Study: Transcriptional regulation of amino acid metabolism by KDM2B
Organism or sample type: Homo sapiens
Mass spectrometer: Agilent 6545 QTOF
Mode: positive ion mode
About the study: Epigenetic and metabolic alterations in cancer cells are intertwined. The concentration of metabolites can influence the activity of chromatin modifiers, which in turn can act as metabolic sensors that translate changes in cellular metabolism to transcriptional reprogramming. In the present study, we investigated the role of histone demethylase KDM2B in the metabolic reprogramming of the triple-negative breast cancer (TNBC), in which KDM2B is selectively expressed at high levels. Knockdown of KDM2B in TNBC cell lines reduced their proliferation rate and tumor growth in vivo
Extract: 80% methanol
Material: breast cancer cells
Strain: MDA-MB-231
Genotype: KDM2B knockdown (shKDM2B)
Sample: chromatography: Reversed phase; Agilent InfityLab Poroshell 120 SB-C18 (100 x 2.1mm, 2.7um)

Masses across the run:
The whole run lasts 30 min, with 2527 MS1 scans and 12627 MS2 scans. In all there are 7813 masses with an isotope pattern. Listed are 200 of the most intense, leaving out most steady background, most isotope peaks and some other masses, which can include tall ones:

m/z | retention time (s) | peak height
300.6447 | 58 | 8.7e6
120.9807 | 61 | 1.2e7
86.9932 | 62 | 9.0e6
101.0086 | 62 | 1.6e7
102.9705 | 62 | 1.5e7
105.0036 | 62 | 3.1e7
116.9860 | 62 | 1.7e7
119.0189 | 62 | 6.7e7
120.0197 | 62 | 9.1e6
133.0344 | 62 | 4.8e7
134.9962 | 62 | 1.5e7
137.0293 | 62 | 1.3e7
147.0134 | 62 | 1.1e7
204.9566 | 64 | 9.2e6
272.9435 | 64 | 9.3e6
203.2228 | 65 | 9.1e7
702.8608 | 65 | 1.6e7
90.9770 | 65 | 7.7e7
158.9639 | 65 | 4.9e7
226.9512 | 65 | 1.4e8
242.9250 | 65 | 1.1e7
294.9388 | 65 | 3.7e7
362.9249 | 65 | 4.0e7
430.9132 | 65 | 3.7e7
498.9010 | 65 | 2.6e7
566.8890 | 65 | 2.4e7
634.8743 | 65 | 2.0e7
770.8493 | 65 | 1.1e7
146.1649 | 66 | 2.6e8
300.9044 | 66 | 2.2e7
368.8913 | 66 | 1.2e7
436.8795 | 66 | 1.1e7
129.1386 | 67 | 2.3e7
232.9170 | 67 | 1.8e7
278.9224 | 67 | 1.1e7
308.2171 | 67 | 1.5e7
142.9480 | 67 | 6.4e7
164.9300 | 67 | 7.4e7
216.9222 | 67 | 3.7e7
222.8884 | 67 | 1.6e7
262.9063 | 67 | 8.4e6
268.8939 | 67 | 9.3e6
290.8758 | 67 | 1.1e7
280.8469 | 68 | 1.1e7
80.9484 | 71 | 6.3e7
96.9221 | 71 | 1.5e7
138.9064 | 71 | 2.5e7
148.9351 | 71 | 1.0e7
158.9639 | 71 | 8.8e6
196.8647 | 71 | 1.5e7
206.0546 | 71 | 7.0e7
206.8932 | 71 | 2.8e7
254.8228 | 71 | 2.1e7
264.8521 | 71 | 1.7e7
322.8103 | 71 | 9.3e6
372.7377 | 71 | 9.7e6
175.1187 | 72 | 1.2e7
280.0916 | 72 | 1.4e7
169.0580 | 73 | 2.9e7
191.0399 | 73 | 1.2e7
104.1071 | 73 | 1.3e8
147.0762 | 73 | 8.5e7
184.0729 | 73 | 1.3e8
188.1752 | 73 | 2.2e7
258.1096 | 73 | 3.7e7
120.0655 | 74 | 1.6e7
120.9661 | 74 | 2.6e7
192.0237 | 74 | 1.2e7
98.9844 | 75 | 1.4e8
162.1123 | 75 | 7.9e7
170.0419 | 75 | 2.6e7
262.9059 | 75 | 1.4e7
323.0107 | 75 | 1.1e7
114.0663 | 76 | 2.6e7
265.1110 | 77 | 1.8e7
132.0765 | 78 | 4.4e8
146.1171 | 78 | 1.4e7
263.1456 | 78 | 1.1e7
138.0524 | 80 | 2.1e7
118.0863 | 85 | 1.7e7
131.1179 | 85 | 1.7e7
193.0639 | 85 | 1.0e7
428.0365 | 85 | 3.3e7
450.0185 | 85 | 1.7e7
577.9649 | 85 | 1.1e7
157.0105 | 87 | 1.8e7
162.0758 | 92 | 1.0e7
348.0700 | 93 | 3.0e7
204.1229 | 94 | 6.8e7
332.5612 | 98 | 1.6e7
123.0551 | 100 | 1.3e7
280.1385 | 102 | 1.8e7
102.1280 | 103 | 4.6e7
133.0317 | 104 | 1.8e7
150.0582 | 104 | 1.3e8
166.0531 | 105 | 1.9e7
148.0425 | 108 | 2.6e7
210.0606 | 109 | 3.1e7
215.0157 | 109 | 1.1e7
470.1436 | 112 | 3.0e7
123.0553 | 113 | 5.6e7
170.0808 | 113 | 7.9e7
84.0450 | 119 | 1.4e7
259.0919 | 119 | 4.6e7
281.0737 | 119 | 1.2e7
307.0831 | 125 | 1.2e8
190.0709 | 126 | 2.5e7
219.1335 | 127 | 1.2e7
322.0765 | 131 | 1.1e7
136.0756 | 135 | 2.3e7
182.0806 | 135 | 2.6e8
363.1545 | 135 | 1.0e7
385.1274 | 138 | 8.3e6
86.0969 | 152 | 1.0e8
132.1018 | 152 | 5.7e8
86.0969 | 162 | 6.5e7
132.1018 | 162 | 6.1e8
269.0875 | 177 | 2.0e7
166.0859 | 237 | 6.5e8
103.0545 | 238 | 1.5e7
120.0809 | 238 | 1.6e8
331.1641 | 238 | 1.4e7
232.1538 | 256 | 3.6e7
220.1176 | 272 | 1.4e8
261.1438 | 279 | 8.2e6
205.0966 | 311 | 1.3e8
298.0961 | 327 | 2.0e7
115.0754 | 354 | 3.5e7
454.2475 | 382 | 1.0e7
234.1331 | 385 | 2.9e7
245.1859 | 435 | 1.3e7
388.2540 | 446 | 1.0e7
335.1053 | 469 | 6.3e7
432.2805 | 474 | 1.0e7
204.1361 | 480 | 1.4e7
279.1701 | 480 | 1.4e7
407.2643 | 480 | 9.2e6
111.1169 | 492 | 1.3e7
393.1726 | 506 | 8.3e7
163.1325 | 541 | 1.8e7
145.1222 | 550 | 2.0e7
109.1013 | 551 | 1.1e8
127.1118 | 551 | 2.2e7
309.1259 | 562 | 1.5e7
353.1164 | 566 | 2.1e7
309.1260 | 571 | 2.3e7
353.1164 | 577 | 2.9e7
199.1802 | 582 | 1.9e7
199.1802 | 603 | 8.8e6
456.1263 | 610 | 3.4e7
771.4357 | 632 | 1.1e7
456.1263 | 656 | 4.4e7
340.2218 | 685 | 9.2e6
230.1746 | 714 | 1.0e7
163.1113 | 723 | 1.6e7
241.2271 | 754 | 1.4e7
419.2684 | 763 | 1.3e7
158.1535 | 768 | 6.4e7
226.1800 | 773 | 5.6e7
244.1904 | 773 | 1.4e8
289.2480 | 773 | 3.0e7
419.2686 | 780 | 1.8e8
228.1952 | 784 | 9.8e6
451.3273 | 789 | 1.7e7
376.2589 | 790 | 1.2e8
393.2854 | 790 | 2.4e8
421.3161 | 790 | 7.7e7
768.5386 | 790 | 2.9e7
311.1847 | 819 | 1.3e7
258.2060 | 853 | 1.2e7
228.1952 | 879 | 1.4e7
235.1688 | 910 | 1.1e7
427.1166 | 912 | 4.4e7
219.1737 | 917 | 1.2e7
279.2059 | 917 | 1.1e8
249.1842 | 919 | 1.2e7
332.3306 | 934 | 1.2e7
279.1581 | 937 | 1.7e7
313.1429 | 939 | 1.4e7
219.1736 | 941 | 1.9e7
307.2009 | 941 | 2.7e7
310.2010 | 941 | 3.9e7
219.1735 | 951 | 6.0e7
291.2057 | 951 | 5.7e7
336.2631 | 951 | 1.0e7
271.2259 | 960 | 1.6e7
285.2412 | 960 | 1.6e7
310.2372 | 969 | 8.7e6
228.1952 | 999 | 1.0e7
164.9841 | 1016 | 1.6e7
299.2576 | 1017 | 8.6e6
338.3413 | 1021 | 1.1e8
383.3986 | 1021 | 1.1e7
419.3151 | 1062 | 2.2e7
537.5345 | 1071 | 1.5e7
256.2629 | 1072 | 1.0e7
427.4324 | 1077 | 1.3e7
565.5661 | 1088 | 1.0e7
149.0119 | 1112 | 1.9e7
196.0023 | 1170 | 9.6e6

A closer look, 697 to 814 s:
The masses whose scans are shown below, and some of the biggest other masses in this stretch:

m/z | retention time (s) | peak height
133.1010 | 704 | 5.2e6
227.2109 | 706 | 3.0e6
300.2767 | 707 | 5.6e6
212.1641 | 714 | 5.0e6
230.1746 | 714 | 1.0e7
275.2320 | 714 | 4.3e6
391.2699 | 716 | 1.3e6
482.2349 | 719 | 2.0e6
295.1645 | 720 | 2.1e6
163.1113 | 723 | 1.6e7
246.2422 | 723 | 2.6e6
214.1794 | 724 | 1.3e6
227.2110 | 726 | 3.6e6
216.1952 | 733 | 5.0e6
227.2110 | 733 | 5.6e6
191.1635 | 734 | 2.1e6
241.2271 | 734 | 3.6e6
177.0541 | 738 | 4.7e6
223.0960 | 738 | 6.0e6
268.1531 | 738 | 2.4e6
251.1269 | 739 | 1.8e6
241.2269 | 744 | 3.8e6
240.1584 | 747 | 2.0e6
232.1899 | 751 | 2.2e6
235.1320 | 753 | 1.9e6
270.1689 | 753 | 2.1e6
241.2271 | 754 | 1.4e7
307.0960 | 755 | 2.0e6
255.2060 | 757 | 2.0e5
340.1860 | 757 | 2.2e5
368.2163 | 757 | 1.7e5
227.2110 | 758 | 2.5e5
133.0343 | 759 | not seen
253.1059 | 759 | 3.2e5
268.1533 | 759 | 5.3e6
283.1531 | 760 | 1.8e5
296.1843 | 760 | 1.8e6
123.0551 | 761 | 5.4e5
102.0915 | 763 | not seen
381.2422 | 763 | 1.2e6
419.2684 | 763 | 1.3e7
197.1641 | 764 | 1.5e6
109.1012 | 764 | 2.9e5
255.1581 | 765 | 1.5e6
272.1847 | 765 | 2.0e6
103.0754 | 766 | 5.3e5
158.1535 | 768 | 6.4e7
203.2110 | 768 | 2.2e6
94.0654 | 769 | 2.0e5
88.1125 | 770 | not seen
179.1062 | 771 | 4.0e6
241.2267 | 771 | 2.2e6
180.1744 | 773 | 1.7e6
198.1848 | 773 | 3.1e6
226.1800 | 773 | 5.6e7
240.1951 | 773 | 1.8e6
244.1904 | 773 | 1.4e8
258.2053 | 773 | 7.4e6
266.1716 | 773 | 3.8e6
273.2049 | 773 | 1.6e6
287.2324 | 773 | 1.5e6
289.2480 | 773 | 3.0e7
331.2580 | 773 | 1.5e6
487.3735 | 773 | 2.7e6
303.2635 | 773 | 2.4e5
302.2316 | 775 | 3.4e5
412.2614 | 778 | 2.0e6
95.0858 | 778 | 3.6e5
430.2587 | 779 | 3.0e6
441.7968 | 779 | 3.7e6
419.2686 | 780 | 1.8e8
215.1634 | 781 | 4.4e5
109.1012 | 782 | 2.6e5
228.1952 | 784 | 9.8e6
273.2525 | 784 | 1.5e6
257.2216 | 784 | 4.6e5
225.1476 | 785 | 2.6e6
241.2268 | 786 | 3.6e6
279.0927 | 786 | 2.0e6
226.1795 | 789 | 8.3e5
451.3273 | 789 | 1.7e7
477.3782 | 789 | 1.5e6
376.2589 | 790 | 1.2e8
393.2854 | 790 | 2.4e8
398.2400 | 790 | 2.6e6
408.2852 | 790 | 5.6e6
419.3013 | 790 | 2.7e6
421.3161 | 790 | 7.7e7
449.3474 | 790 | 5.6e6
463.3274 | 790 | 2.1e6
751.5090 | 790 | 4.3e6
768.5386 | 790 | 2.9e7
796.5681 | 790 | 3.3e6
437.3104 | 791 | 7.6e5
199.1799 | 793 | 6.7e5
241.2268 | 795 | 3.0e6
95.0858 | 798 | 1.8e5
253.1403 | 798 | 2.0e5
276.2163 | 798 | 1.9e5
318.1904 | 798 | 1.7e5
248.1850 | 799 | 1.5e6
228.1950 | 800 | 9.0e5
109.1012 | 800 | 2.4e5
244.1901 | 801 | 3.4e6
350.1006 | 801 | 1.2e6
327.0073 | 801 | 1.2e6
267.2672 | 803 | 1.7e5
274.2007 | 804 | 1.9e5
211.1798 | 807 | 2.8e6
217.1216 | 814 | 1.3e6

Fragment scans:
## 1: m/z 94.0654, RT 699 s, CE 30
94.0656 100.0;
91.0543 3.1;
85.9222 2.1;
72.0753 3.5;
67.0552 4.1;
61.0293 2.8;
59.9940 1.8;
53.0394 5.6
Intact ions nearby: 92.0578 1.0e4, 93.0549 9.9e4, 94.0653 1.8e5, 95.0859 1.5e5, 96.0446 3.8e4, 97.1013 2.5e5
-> Ion formula probably C6H8N+.

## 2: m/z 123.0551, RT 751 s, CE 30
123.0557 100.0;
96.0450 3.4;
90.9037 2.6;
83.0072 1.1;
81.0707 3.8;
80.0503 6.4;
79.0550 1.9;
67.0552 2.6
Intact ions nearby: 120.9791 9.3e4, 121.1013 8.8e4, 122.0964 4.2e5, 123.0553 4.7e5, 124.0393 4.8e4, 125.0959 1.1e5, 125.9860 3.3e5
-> [M+H]+ of C6H6N2O, probably Nicotinamide, NC(=O)c1cccnc1. Likely class: Pyridines and derivatives.
Assigned peaks: 123.0557 = C6H7N2O+ precursor | 96.0450 = C5H6NO+ (loss of HCN) | 80.0503 = C5H6N+ (loss of HNCO) | 67.0552 = C5H7+ (loss of CN2O)
Chance of each structure for C6H6N2O [M+H]+: 0.88 Nicotinamide, NC(=O)c1cccnc1 | 0.06 Isonicotinamide, NC(=O)c1ccncc1 | 0.06 something else

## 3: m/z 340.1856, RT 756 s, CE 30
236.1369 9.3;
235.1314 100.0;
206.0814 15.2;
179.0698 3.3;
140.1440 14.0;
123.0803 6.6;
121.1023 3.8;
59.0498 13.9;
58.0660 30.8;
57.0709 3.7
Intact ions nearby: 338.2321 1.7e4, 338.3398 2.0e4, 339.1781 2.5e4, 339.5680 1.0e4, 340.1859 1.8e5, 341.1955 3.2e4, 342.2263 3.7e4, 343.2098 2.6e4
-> Ranked ion formulas (unconfirmed): C16H26N3O5+, score 0.80. If right, neutral C16H25N3O5, [M+H]+. Under C16H26N3O5+: fragment formulas: 206.0814 C11H12NO3+, 140.1440 C9H18N+, 123.0803 C8H11O+, 59.0498 C3H7O+, 58.0660 C3H8N+. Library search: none.

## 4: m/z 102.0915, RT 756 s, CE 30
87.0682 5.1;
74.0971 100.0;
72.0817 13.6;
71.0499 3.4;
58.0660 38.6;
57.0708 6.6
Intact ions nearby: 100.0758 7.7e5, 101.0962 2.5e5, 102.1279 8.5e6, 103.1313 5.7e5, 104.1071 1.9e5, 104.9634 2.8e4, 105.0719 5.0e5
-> Composition C5H12NO+; not identified further.
Assigned peaks: 74.0971 = C4H12N+ (loss of CO) | 72.0817 = C4H10N+ (loss of CH2O) | 58.0660 = C3H8N+ (loss of C2H4O) | 57.0708 = C4H9+ (loss of CH3NO)

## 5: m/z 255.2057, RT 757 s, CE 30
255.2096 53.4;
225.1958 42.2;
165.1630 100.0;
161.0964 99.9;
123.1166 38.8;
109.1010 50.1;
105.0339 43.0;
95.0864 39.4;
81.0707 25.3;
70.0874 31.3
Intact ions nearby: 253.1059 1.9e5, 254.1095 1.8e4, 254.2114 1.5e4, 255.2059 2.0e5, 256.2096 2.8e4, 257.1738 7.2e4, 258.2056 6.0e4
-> Mass differences fit CH2O to 225.1958. Small ions: 123.1166 C9H15+, 109.1010 C8H13+, 95.0864 C7H11+, 81.0707 C6H9+. No formula scored well. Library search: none.

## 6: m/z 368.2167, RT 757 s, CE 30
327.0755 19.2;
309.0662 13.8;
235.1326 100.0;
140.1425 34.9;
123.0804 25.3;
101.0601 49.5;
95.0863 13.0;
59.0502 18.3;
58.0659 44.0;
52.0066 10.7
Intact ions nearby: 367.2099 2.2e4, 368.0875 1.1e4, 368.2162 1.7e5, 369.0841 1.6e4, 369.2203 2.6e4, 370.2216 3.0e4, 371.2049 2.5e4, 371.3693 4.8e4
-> Ion formula probably C18H30N3O5+. This scan alone may not settle the call.
Assigned peaks: 235.1326 = C12H17N3O2+• | 123.0804 = C8H11O+ | 101.0601 = C5H9O2+ | 95.0863 = C7H11+ | 59.0502 = C3H7O+ | 58.0659 = C3H8N+ | 52.0066 = C2N2+•

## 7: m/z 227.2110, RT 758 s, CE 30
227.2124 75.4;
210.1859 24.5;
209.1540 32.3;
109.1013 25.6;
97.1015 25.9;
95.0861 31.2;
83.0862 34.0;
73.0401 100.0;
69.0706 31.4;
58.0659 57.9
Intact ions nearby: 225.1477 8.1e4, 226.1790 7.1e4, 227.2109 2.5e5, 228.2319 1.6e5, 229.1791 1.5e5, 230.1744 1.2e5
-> C13H27N2O+; most likely C13H26N2O as [M+H]+. No structure assigned.
Assigned peaks: 227.2124 = C13H27N2O+ precursor | 210.1859 = C13H24NO+ (loss of NH3) | 109.1013 = C8H13+ (loss of C5H14N2O) | 97.1015 = C7H13+ (loss of C6H14N2O) | 95.0861 = C7H11+ (loss of C6H16N2O) | 83.0862 = C6H11+ (loss of C7H16N2O) | 73.0401 = C2H5N2O+ (loss of C11H22) | 69.0706 = C5H9+ (loss of C8H18N2O) | 58.0659 = C3H8N+ (loss of C10H19NO)

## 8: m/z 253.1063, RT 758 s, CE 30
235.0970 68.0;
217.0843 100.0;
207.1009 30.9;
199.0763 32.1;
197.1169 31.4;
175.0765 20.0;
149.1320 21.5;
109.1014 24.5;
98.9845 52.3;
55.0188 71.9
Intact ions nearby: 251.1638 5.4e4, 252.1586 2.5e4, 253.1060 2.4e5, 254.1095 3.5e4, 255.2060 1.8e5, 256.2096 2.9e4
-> C13H17O5+; most likely C13H16O5 as [M+H]+. No structure assigned.
Assigned peaks: 235.0970 = C13H15O4+ (loss of H2O) | 199.0763 = C13H11O2+ (loss of 3 H2O) | 197.1169 = C11H17O3+ (loss of C2O2) | 175.0765 = C11H11O2+ (loss of C2H6O3) | 109.1014 = C8H13+ (loss of C5H4O5) | 55.0188 = C3H3O+ (loss of C10H14O4)

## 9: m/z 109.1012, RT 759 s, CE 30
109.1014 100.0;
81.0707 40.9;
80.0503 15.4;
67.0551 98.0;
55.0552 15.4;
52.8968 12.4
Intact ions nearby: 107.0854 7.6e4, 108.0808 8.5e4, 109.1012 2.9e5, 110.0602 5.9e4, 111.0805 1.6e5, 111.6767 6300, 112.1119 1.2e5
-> Composition C8H13+; not identified further.
Assigned peaks: 109.1014 = C8H13+ precursor | 81.0707 = C6H9+ (loss of C2H4) | 67.0551 = C5H7+ (loss of C3H6) | 55.0552 = C4H7+ (loss of C4H6)

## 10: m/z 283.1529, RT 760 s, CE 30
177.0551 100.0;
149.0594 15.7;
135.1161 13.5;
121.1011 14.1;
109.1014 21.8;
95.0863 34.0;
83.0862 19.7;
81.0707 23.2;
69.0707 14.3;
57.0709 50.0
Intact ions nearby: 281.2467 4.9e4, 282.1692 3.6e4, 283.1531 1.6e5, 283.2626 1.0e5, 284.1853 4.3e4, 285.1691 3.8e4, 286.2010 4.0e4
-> C15H23O5+; most likely C15H22O5 as [M+H]+. No structure assigned.
Assigned peaks: 149.0594 = C9H9O2+ (loss of C6H14O3) | 121.1011 = C9H13+ (loss of C6H10O5) | 109.1014 = C8H13+ (loss of C7H10O5) | 95.0863 = C7H11+ (loss of C8H12O5) | 83.0862 = C6H11+ | 81.0707 = C6H9+ | 69.0707 = C5H9+ | 57.0709 = C4H9+

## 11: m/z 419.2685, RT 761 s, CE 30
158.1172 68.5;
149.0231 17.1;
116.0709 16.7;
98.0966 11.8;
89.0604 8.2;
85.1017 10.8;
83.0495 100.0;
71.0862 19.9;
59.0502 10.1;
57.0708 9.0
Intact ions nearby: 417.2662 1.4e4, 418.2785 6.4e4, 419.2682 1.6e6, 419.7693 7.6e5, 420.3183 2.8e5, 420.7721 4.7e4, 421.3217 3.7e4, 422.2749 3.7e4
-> Likely multiply charged ion. This ion alone may not settle the call.

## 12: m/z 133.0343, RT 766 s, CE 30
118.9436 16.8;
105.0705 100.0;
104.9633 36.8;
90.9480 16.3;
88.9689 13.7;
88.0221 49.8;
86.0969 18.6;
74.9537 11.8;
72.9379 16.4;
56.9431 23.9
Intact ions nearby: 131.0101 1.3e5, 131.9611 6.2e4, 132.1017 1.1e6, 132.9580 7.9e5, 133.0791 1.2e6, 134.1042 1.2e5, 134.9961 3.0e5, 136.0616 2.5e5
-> Likely inorganic or metal-containing ion. This scan alone may not settle the call.

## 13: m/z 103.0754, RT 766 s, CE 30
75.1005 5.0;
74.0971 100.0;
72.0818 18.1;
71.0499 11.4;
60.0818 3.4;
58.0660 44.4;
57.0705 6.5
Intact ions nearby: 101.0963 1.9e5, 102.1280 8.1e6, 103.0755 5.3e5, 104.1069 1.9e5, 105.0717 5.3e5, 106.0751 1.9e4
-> Ion formula probably C5H11O2+.

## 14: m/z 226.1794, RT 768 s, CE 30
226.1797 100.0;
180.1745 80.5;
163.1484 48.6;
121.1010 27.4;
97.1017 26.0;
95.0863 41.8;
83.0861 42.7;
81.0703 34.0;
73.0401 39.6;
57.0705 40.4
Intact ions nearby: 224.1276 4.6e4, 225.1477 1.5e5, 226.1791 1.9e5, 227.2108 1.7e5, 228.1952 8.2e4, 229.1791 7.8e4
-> Composition C13H24NO2+; not identified further.
Assigned peaks: 226.1797 = C13H24NO2+ precursor | 180.1745 = C12H22N+ (loss of CH2O2) | 163.1484 = C12H19+ (loss of CH5NO2) | 121.1010 = C9H13+ (loss of C4H11NO2) | 97.1017 = C7H13+ (loss of C6H11NO2) | 95.0863 = C7H11+ (loss of C6H13NO2) | 83.0861 = C6H11+ (loss of C7H13NO2) | 81.0703 = C6H9+ (loss of C7H15NO2) | 57.0705 = C4H9+ (loss of C9H15NO2)

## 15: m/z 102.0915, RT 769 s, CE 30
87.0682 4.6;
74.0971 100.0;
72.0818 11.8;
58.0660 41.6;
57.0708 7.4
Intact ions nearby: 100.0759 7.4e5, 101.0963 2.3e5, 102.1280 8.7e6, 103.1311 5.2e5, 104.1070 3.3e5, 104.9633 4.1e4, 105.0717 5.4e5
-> Composition C5H12NO+; not identified further.
Assigned peaks: 74.0971 = C4H12N+ (loss of CO) | 72.0818 = C4H10N+ (loss of CH2O) | 58.0660 = C3H8N+ (loss of C2H4O) | 57.0708 = C4H9+ (loss of CH3NO)

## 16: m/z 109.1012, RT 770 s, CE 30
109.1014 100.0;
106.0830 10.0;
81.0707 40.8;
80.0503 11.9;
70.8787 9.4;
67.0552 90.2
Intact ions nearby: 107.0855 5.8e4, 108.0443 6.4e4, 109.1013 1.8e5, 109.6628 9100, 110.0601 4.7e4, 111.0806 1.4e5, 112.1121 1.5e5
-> Composition C8H13+; not identified further.
Assigned peaks: 109.1014 = C8H13+ precursor | 81.0707 = C6H9+ (loss of C2H4) | 67.0552 = C5H7+ (loss of C3H6)

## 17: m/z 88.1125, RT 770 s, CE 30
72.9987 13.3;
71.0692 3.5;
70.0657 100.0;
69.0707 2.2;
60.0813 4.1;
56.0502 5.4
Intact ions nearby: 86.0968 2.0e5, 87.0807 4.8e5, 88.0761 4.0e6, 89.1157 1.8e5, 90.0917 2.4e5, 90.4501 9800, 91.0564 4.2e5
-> No formula scored well. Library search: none.

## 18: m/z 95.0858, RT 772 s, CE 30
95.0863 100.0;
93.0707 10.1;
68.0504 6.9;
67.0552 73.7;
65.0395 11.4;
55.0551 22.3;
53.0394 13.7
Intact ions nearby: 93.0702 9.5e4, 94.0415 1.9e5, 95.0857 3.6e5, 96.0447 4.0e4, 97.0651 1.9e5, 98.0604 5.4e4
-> Composition C7H11+; not identified further.
Assigned peaks: 95.0863 = C7H11+ precursor | 67.0552 = C5H7+ (loss of C2H4) | 65.0395 = C5H5+ (loss of C2H6) | 55.0551 = C4H7+ (loss of C3H4) | 53.0394 = C4H5+ (loss of C3H6)

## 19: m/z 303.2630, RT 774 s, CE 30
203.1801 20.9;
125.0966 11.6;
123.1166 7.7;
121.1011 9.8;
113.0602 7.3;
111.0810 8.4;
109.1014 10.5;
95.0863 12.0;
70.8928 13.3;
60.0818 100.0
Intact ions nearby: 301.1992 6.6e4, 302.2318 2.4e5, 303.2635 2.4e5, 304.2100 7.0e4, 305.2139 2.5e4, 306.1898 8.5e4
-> Small ions: 95.0863 C7H11+. No formula scored well. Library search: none.

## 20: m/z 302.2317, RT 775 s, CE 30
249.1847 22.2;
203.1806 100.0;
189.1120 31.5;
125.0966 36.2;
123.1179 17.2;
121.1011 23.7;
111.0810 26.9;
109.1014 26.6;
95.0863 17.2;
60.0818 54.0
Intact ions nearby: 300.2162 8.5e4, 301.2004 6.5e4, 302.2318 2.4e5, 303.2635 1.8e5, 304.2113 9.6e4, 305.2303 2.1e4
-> Composition C16H32NO4+; not identified further.
Assigned peaks: 249.1847 = C16H25O2+ (loss of 2 H2O + NH3) | 203.1806 = C15H23+ | 189.1120 = C9H17O4+ (loss of C7H15N) | 125.0966 = C8H13O+ (loss of C8H19NO3) | 123.1179 = C9H15+ (loss of C7H17NO4) | 121.1011 = C9H13+ | 111.0810 = C7H11O+ (loss of C9H21NO3) | 109.1014 = C8H13+ (loss of C8H19NO4) | 95.0863 = C7H11+

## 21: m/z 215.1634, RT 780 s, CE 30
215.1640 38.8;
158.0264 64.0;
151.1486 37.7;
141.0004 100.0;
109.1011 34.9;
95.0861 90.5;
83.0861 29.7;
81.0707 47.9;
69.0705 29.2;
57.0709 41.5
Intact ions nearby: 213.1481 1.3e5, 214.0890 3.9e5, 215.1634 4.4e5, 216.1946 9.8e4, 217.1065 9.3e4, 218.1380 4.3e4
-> C12H23O3+; most likely C12H22O3 as [M+H]+. No structure assigned.
Assigned peaks: 215.1640 = C12H23O3+ precursor | 151.1486 = C11H19+ (loss of CH2O2 + H2O) | 109.1011 = C8H13+ (loss of C4H10O3) | 95.0861 = C7H11+ (loss of C5H12O3) | 83.0861 = C6H11+ (loss of C6H12O3) | 81.0707 = C6H9+ (loss of C6H14O3) | 69.0705 = C5H9+ (loss of C7H14O3) | 57.0709 = C4H9+ (loss of C8H14O3)

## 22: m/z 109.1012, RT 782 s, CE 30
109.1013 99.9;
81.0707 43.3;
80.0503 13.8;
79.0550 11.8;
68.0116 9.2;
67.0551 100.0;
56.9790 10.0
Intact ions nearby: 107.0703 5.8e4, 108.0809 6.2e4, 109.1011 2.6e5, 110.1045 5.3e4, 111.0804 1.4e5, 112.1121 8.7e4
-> Composition C8H13+; not identified further.
Assigned peaks: 109.1013 = C8H13+ precursor | 81.0707 = C6H9+ (loss of C2H4) | 79.0550 = C6H7+ (loss of C2H6) | 67.0551 = C5H7+ (loss of C3H6)

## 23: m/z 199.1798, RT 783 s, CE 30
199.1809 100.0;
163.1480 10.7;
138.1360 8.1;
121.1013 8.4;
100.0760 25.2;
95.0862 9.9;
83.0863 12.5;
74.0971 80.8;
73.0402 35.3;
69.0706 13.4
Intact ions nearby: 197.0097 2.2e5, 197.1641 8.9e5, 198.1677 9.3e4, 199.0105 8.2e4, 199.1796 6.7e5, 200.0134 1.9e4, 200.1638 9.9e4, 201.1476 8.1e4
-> C11H23N2O+; most likely C11H22N2O as [M+H]+. No structure assigned.
Assigned peaks: 199.1809 = C11H23N2O+ precursor | 121.1013 = C9H13+ | 100.0760 = C5H10NO+ (loss of C6H13N) | 95.0862 = C7H11+ (loss of C4H12N2O) | 83.0863 = C6H11+ (loss of C5H12N2O) | 74.0971 = C4H12N+ (loss of C7H11NO) | 73.0402 = C2H5N2O+ (loss of C9H18) | 69.0706 = C5H9+ (loss of C6H14N2O)
Chance of each structure for C11H22N2O [M+H]+: 0.10 3-cyclohexyl-1,1-diethylurea, CCN(CC)C(=O)NC1CCCCC1 | 0.90 something else

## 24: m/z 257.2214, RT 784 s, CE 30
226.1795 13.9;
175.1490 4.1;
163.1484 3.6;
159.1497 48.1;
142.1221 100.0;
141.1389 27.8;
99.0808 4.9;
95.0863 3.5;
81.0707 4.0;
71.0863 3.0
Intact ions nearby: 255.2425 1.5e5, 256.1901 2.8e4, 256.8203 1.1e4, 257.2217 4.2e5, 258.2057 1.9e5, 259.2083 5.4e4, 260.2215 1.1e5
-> C14H29N2O2+; most likely C14H28N2O2 as [M+H]+. No structure assigned.

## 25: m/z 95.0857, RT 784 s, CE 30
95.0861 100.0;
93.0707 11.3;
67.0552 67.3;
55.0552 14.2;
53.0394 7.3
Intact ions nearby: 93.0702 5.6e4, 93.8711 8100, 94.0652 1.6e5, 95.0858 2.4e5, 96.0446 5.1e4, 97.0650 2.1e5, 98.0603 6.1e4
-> Composition C7H11+; not identified further.
Assigned peaks: 95.0861 = C7H11+ precursor | 67.0552 = C5H7+ (loss of C2H4) | 55.0552 = C4H7+ (loss of C3H4) | 53.0394 = C4H5+ (loss of C3H6)

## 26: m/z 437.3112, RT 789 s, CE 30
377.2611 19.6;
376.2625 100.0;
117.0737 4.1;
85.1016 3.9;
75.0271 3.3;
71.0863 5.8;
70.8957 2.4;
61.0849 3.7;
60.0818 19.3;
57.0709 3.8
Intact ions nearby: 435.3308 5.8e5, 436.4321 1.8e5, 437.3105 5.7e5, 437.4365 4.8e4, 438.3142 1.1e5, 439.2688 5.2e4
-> Small ions: 71.0863 C5H11+. Ranked ion formulas (unconfirmed): C23H41N4O4+, score 0.13. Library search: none.

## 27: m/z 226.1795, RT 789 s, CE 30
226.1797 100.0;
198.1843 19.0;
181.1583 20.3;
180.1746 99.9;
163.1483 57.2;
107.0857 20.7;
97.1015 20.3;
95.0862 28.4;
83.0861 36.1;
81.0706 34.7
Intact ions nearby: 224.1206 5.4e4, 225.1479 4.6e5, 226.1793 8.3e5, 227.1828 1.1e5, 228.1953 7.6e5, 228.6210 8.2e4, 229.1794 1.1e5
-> Composition C13H24NO2+; not identified further.
Assigned peaks: 226.1797 = C13H24NO2+ precursor | 180.1746 = C12H22N+ (loss of CH2O2) | 163.1483 = C12H19+ (loss of CH5NO2) | 107.0857 = C8H11+ (loss of C5H13NO2) | 97.1015 = C7H13+ (loss of C6H11NO2) | 95.0862 = C7H11+ (loss of C6H13NO2) | 83.0861 = C6H11+ (loss of C7H13NO2) | 81.0706 = C6H9+ (loss of C7H15NO2)

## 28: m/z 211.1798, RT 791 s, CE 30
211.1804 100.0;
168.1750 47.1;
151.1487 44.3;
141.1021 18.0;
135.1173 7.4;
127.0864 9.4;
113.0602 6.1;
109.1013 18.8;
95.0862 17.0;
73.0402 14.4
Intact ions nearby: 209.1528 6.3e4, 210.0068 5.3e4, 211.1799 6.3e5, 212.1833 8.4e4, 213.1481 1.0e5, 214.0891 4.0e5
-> C12H23N2O+; most likely C12H22N2O as [M+H]+. No structure assigned.
Assigned peaks: 211.1804 = C12H23N2O+ precursor | 168.1750 = C11H22N+ (loss of HNCO) | 151.1487 = C11H19+ (loss of CH4N2O) | 141.1021 = C7H13N2O+ (loss of C5H10) | 135.1173 = C10H15+ (loss of C2H8N2O) | 127.0864 = C6H11N2O+ (loss of C6H12) | 109.1013 = C8H13+ (loss of C4H10N2O) | 95.0862 = C7H11+ (loss of C5H12N2O) | 73.0402 = C2H5N2O+ (loss of C10H18)

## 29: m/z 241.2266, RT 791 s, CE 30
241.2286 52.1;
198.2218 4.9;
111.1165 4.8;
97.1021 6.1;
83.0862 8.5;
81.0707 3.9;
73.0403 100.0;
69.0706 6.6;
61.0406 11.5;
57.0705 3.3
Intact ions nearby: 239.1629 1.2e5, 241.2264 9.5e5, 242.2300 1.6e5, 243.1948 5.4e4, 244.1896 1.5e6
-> C14H29N2O+; most likely C14H28N2O as [M+H]+. No structure assigned.
Assigned peaks: 241.2286 = C14H29N2O+ precursor | 198.2218 = C13H28N+ (loss of HNCO) | 111.1165 = C8H15+ (loss of C6H14N2O) | 97.1021 = C7H13+ (loss of C7H16N2O) | 83.0862 = C6H11+ (loss of C8H18N2O) | 73.0403 = C2H5N2O+ (loss of C12H24) | 69.0706 = C5H9+ (loss of C9H20N2O)
Chance of each structure for C14H28N2O [M+H]+: 0.08 4-undecylimidazolidin-2-one, CCCCCCCCCCCC1CNC(=O)N1 | 0.07 5,5-dipentyl-1,3-diazinan-2-one, CCCCCC1(CCCCC)CNC(=O)NC1 | 0.04 4,5,6-tri(propan-2-yl)-1,3-diazepan-2-one, CC(C)C1CNC(=O)NC(C(C)C)C1C(C)C | 0.03 CCCCCC1(CCCCC)CCNC(=O)N1 (in silico) | 0.78 something else

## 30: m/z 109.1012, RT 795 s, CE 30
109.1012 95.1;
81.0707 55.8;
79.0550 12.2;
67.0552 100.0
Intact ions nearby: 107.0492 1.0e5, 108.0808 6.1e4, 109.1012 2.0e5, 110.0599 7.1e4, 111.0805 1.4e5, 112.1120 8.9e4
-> Composition C8H13+; not identified further.
Assigned peaks: 109.1012 = C8H13+ precursor | 81.0707 = C6H9+ (loss of C2H4) | 79.0550 = C6H7+ (loss of C2H6) | 67.0552 = C5H7+ (loss of C3H6)

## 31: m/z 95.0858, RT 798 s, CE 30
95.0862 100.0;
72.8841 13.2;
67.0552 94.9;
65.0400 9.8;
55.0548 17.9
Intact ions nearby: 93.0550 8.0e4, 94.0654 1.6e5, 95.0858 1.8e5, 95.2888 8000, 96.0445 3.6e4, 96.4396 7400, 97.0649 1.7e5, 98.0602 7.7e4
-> Composition C7H11+; not identified further. This scan alone may not settle the call.
Assigned peaks: 95.0862 = C7H11+ precursor | 67.0552 = C5H7+ (loss of C2H4) | 55.0548 = C4H7+ (loss of C3H4)
Chance of each structure for C7H12O [M+H-H2O]+: 0.12 2E,4Z-Heptadien-1-ol, CCC=CC=CCO | 0.88 something else

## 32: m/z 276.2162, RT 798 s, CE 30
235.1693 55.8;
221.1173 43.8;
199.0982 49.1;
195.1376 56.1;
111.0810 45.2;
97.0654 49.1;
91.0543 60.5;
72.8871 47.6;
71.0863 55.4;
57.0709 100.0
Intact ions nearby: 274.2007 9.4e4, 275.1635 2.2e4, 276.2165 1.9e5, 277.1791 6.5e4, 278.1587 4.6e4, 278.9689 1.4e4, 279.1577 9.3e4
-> Ion formula probably C14H30NO4+.
Assigned peaks: 111.0810 = C7H11O+ | 97.0654 = C6H9O+ | 91.0543 = C7H7+ | 71.0863 = C5H11+ | 57.0709 = C4H9+

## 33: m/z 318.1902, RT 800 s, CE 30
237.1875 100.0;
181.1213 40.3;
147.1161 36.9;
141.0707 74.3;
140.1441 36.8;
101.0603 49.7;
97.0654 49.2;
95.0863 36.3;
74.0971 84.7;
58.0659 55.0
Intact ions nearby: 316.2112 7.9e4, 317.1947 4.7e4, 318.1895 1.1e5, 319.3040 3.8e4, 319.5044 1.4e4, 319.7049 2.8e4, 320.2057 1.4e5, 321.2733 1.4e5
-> Ion formula probably C15H28NO6+. The call may need more than this one scan.
Assigned peaks: 141.0707 = C11H9+ | 101.0603 = C5H9O2+ | 97.0654 = C6H9O+ | 95.0863 = C7H11+

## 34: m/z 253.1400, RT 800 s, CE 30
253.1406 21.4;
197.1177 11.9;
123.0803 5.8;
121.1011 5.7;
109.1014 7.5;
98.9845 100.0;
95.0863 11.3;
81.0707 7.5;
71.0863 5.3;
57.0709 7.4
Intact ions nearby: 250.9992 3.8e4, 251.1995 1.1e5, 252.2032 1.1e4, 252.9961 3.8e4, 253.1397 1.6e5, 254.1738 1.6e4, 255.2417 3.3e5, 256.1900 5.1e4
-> Likely Dodecanedioic acid, O=C(O)CCCCCCCCCCC(=O)O or a close isomer (C12H22O4, [M+Na]+). Likely class: Fatty Acyls. This ion alone may not settle the call.
Assigned peaks: 253.1406 = C12H22NaO4+ precursor | 197.1177 = C11H17O3+ | 123.0803 = C8H11O+ | 121.1011 = C9H13+ | 109.1014 = C8H13+ (loss of C4H9NaO4) | 95.0863 = C7H11+ (loss of C5H11NaO4) | 81.0707 = C6H9+ (loss of C6H13NaO4) | 71.0863 = C5H11+ (loss of C7H11NaO4) | 57.0709 = C4H9+ (loss of C8H13NaO4)

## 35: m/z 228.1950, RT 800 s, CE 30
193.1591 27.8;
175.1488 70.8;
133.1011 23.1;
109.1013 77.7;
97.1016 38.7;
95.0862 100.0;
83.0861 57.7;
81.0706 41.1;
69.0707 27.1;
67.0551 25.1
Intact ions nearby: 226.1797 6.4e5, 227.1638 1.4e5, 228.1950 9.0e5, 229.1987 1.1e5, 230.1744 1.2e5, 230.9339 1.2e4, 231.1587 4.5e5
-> Composition C13H26NO2+; not identified further. Likely class: Fatty Acyls.
Assigned peaks: 193.1591 = C13H21O+ (loss of H2O + NH3) | 175.1488 = C13H19+ (loss of 2 H2O + NH3) | 133.1011 = C10H13+ | 109.1013 = C8H13+ (loss of C5H13NO2) | 97.1016 = C7H13+ (loss of C6H13NO2) | 95.0862 = C7H11+ (loss of C6H15NO2) | 83.0861 = C6H11+ (loss of C7H15NO2) | 81.0706 = C6H9+ (loss of C7H17NO2) | 69.0707 = C5H9+ (loss of C8H17NO2) | 67.0551 = C5H7+ (loss of C8H19NO2)

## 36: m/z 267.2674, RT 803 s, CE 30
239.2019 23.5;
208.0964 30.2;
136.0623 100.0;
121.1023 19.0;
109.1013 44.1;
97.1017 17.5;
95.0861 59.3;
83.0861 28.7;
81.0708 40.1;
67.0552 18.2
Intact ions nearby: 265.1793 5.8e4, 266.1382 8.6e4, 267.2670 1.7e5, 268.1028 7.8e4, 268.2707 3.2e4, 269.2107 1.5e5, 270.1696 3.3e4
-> C18H35O+; most likely C18H34O as [M+H]+. No structure assigned.
Assigned peaks: 121.1023 = C9H13+ | 109.1013 = C8H13+ (loss of C10H22O) | 97.1017 = C7H13+ (loss of C11H22O) | 95.0861 = C7H11+ (loss of C11H24O) | 83.0861 = C6H11+ (loss of C12H24O) | 81.0708 = C6H9+ (loss of C12H26O) | 67.0552 = C5H7+

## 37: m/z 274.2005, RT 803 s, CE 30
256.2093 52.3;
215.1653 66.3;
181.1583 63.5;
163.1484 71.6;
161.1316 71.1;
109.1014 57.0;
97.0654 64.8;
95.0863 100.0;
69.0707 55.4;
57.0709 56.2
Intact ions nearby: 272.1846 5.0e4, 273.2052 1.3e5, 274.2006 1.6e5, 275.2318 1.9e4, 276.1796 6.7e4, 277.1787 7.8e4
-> Composition C14H28NO4+; not identified further.
Assigned peaks: 215.1653 = C12H23O3+ (loss of C2H5NO) | 163.1484 = C12H19+ | 109.1014 = C8H13+ (loss of C6H15NO4) | 97.0654 = C6H9O+ (loss of C8H19NO3) | 95.0863 = C7H11+ (loss of C7H17NO4) | 69.0707 = C5H9+ | 57.0709 = C4H9+

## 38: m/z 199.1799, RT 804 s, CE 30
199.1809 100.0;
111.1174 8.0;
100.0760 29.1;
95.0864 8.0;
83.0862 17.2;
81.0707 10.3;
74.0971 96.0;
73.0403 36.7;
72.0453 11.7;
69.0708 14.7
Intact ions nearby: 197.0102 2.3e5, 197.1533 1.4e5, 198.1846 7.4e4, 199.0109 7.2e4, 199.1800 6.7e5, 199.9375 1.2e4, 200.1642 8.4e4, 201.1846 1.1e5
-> C11H23N2O+; most likely C11H22N2O as [M+H]+. No structure assigned.
Assigned peaks: 199.1809 = C11H23N2O+ precursor | 111.1174 = C8H15+ (loss of C3H8N2O) | 100.0760 = C5H10NO+ (loss of C6H13N) | 95.0864 = C7H11+ (loss of C4H12N2O) | 83.0862 = C6H11+ (loss of C5H12N2O) | 81.0707 = C6H9+ (loss of C5H14N2O) | 74.0971 = C4H12N+ (loss of C7H11NO) | 73.0403 = C2H5N2O+ (loss of C9H18) | 72.0453 = C3H6NO+ (loss of C8H17N) | 69.0708 = C5H9+ (loss of C6H14N2O)
Chance of each structure for C11H22N2O [M+H]+: 0.10 3-cyclohexyl-1,1-diethylurea, CCN(CC)C(=O)NC1CCCCC1 | 0.90 something else

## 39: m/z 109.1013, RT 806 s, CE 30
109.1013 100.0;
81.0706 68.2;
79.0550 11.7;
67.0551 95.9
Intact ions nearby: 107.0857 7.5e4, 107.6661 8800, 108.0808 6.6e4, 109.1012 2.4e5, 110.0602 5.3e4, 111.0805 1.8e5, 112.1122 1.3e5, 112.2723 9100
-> Composition C8H13+; not identified further.
Assigned peaks: 109.1013 = C8H13+ precursor | 81.0706 = C6H9+ (loss of C2H4) | 79.0550 = C6H7+ (loss of C2H6) | 67.0551 = C5H7+ (loss of C3H6)

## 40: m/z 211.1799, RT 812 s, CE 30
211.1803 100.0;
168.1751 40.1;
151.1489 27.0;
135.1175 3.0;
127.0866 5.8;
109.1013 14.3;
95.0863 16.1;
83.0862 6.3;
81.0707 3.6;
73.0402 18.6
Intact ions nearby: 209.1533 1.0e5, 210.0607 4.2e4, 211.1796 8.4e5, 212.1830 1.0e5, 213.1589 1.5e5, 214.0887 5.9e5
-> C12H23N2O+; most likely C12H22N2O as [M+H]+. No structure assigned.
Assigned peaks: 211.1803 = C12H23N2O+ precursor | 168.1751 = C11H22N+ (loss of HNCO) | 151.1489 = C11H19+ (loss of CH4N2O) | 135.1175 = C10H15+ (loss of C2H8N2O) | 127.0866 = C6H11N2O+ (loss of C6H12) | 109.1013 = C8H13+ (loss of C4H10N2O) | 95.0863 = C7H11+ (loss of C5H12N2O) | 83.0862 = C6H11+ (loss of C6H12N2O) | 81.0707 = C6H9+ (loss of C6H14N2O) | 73.0402 = C2H5N2O+ (loss of C10H18)

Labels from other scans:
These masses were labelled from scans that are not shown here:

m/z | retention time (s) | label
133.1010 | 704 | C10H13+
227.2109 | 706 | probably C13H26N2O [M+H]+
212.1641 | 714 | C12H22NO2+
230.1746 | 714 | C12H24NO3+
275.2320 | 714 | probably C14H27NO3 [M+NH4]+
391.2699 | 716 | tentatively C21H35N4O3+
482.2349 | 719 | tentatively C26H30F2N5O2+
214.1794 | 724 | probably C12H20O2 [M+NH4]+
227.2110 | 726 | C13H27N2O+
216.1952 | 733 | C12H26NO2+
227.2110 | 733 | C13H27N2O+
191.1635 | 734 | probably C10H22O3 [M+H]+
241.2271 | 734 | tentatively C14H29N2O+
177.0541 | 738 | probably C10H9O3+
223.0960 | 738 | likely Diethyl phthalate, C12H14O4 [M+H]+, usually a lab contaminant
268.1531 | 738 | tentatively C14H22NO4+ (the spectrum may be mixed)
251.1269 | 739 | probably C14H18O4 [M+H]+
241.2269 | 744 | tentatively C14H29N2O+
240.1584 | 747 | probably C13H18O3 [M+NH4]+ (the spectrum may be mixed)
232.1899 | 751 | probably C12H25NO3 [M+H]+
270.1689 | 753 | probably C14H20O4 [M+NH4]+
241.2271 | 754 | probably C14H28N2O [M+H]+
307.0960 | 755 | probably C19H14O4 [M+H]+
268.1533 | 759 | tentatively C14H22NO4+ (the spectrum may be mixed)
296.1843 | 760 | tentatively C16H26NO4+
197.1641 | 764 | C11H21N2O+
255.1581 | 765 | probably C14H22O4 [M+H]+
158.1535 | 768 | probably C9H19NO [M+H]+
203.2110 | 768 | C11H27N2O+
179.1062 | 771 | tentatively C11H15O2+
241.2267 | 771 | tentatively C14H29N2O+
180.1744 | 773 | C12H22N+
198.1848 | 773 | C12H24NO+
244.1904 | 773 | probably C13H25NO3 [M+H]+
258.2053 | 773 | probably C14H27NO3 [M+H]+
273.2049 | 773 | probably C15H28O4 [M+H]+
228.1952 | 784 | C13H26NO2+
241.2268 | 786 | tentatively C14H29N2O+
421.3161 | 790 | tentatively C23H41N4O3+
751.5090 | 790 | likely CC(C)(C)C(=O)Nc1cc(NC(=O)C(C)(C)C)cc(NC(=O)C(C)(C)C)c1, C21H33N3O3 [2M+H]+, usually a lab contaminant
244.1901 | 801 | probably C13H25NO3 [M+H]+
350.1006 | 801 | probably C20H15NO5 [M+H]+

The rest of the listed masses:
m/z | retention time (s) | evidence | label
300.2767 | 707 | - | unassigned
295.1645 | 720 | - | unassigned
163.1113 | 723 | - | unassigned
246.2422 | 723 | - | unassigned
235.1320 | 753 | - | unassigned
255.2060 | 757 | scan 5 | unassigned
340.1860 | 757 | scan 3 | unassigned
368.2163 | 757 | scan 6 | tentatively C18H30N3O5+
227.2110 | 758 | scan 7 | probably C13H26N2O [M+H]+
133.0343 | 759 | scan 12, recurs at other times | probably an inorganic or metal-containing ion (not in the survey scan, so doubtful) (perhaps background, or a peak's tail)
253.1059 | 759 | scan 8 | probably C13H16O5 [M+H]+
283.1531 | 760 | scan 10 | probably C15H22O5 [M+H]+
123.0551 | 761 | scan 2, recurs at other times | likely Nicotinamide, C6H6N2O [M+H]+ (perhaps background, or a peak's tail)
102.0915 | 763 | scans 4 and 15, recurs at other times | C5H12NO+ (not in the survey scan, so doubtful) (perhaps background, or a peak's tail)
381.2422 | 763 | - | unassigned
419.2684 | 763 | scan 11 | probably a multiply charged ion
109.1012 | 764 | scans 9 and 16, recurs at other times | C8H13+ (perhaps background, or a peak's tail)
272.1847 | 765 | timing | probably [M+NH4]+ of the molecule that gives 255.1581 (C14H22O4)
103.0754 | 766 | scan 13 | tentatively C5H11O2+
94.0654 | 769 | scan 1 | tentatively C6H8N+
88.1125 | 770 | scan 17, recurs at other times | unassigned (perhaps background, or a peak's tail)
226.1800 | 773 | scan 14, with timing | probably [M+H-H2O]+ of the molecule that gives 244.1904 (C13H25NO3)
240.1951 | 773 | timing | probably [M+H-H2O]+ of the molecule that gives 258.2053 (C14H27NO3)
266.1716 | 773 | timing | probably [M+Na]+ of the molecule that gives 244.1904 (C13H25NO3)
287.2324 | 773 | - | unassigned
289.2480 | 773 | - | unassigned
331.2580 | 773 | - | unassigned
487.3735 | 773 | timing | probably [2M+H]+ of the molecule that gives 244.1904 (C13H25NO3)
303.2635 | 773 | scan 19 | unassigned
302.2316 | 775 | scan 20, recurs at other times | C16H32NO4+ (perhaps background, or a peak's tail)
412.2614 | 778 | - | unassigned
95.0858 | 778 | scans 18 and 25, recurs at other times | C7H11+ (perhaps background, or a peak's tail)
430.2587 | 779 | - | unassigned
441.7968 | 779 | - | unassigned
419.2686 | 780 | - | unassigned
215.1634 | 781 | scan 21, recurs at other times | probably C12H22O3 [M+H]+ (perhaps background, or a peak's tail)
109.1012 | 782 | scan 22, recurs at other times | C8H13+ (perhaps background, or a peak's tail)
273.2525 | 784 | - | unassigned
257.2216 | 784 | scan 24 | probably C14H28N2O2 [M+H]+
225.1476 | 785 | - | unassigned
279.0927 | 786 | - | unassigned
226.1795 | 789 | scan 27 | C13H24NO2+
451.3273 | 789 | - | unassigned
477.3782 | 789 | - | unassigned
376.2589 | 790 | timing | probably [M+H]+ of the molecule that gives 751.5090 (C21H33N3O3), usually a lab contaminant
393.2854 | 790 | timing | probably [M+NH4]+ of the molecule that gives 751.5090 (C21H33N3O3), usually a lab contaminant
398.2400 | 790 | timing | probably [M+Na]+ of the molecule that gives 751.5090 (C21H33N3O3), usually a lab contaminant
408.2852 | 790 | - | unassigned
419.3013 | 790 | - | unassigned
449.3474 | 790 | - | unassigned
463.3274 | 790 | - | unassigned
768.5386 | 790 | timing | probably [2M+NH4]+ of the molecule that gives 751.5090 (C21H33N3O3), usually a lab contaminant
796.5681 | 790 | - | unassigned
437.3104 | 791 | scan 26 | unassigned
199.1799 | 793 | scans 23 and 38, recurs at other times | probably C11H22N2O [M+H]+ (perhaps background, or a peak's tail)
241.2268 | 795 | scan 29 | probably C14H28N2O [M+H]+
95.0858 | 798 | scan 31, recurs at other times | probably C7H11+ (perhaps background, or a peak's tail)
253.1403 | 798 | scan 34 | likely Dodecanedioic acid or an isomer, C12H22O4 [M+Na]+
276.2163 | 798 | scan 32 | tentatively C14H30NO4+
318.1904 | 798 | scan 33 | tentatively C15H28NO6+
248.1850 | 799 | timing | probably [M+NH4]+ of the molecule that gives 253.1403 (likely Dodecanedioic acid or an isomer)
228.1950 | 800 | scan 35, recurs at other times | C13H26NO2+ (perhaps background, or a peak's tail)
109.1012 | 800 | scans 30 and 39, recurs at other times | C8H13+ (perhaps background, or a peak's tail)
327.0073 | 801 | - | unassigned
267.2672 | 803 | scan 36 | probably C18H34O [M+H]+
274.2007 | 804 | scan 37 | C14H28NO4+
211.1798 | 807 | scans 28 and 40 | probably C12H22N2O [M+H]+
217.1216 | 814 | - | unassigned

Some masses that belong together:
- At 765 s, 2 masses probably come from one molecule, C14H22O4: 255.1581 [M+H]+ and 272.1847 [M+NH4]+.
- At 773 s, 4 masses probably come from one molecule, C13H25NO3: 244.1904 [M+H]+, 266.1716 [M+Na]+, 226.1800 [M+H-H2O]+ and 487.3735 [2M+H]+.
- At 773 s, 2 masses probably come from one molecule, C14H27NO3: 258.2053 [M+H]+ and 240.1951 [M+H-H2O]+.
- At 790 s, 5 masses probably come from one molecule, likely CC(C)(C)C(=O)Nc1cc(NC(=O)C(C)(C)C)cc(NC(=O)C(C)(C)C)c1 (C21H33N3O3), usually a lab contaminant: 751.5090 [2M+H]+, 376.2589 [M+H]+, 398.2400 [M+Na]+, 393.2854 [M+NH4]+ and 768.5386 [2M+NH4]+.
- At 798 s, 2 masses probably come from one molecule, likely Dodecanedioic acid or an isomer (C12H22O4): 253.1403 [M+Na]+ and 248.1850 [M+NH4]+.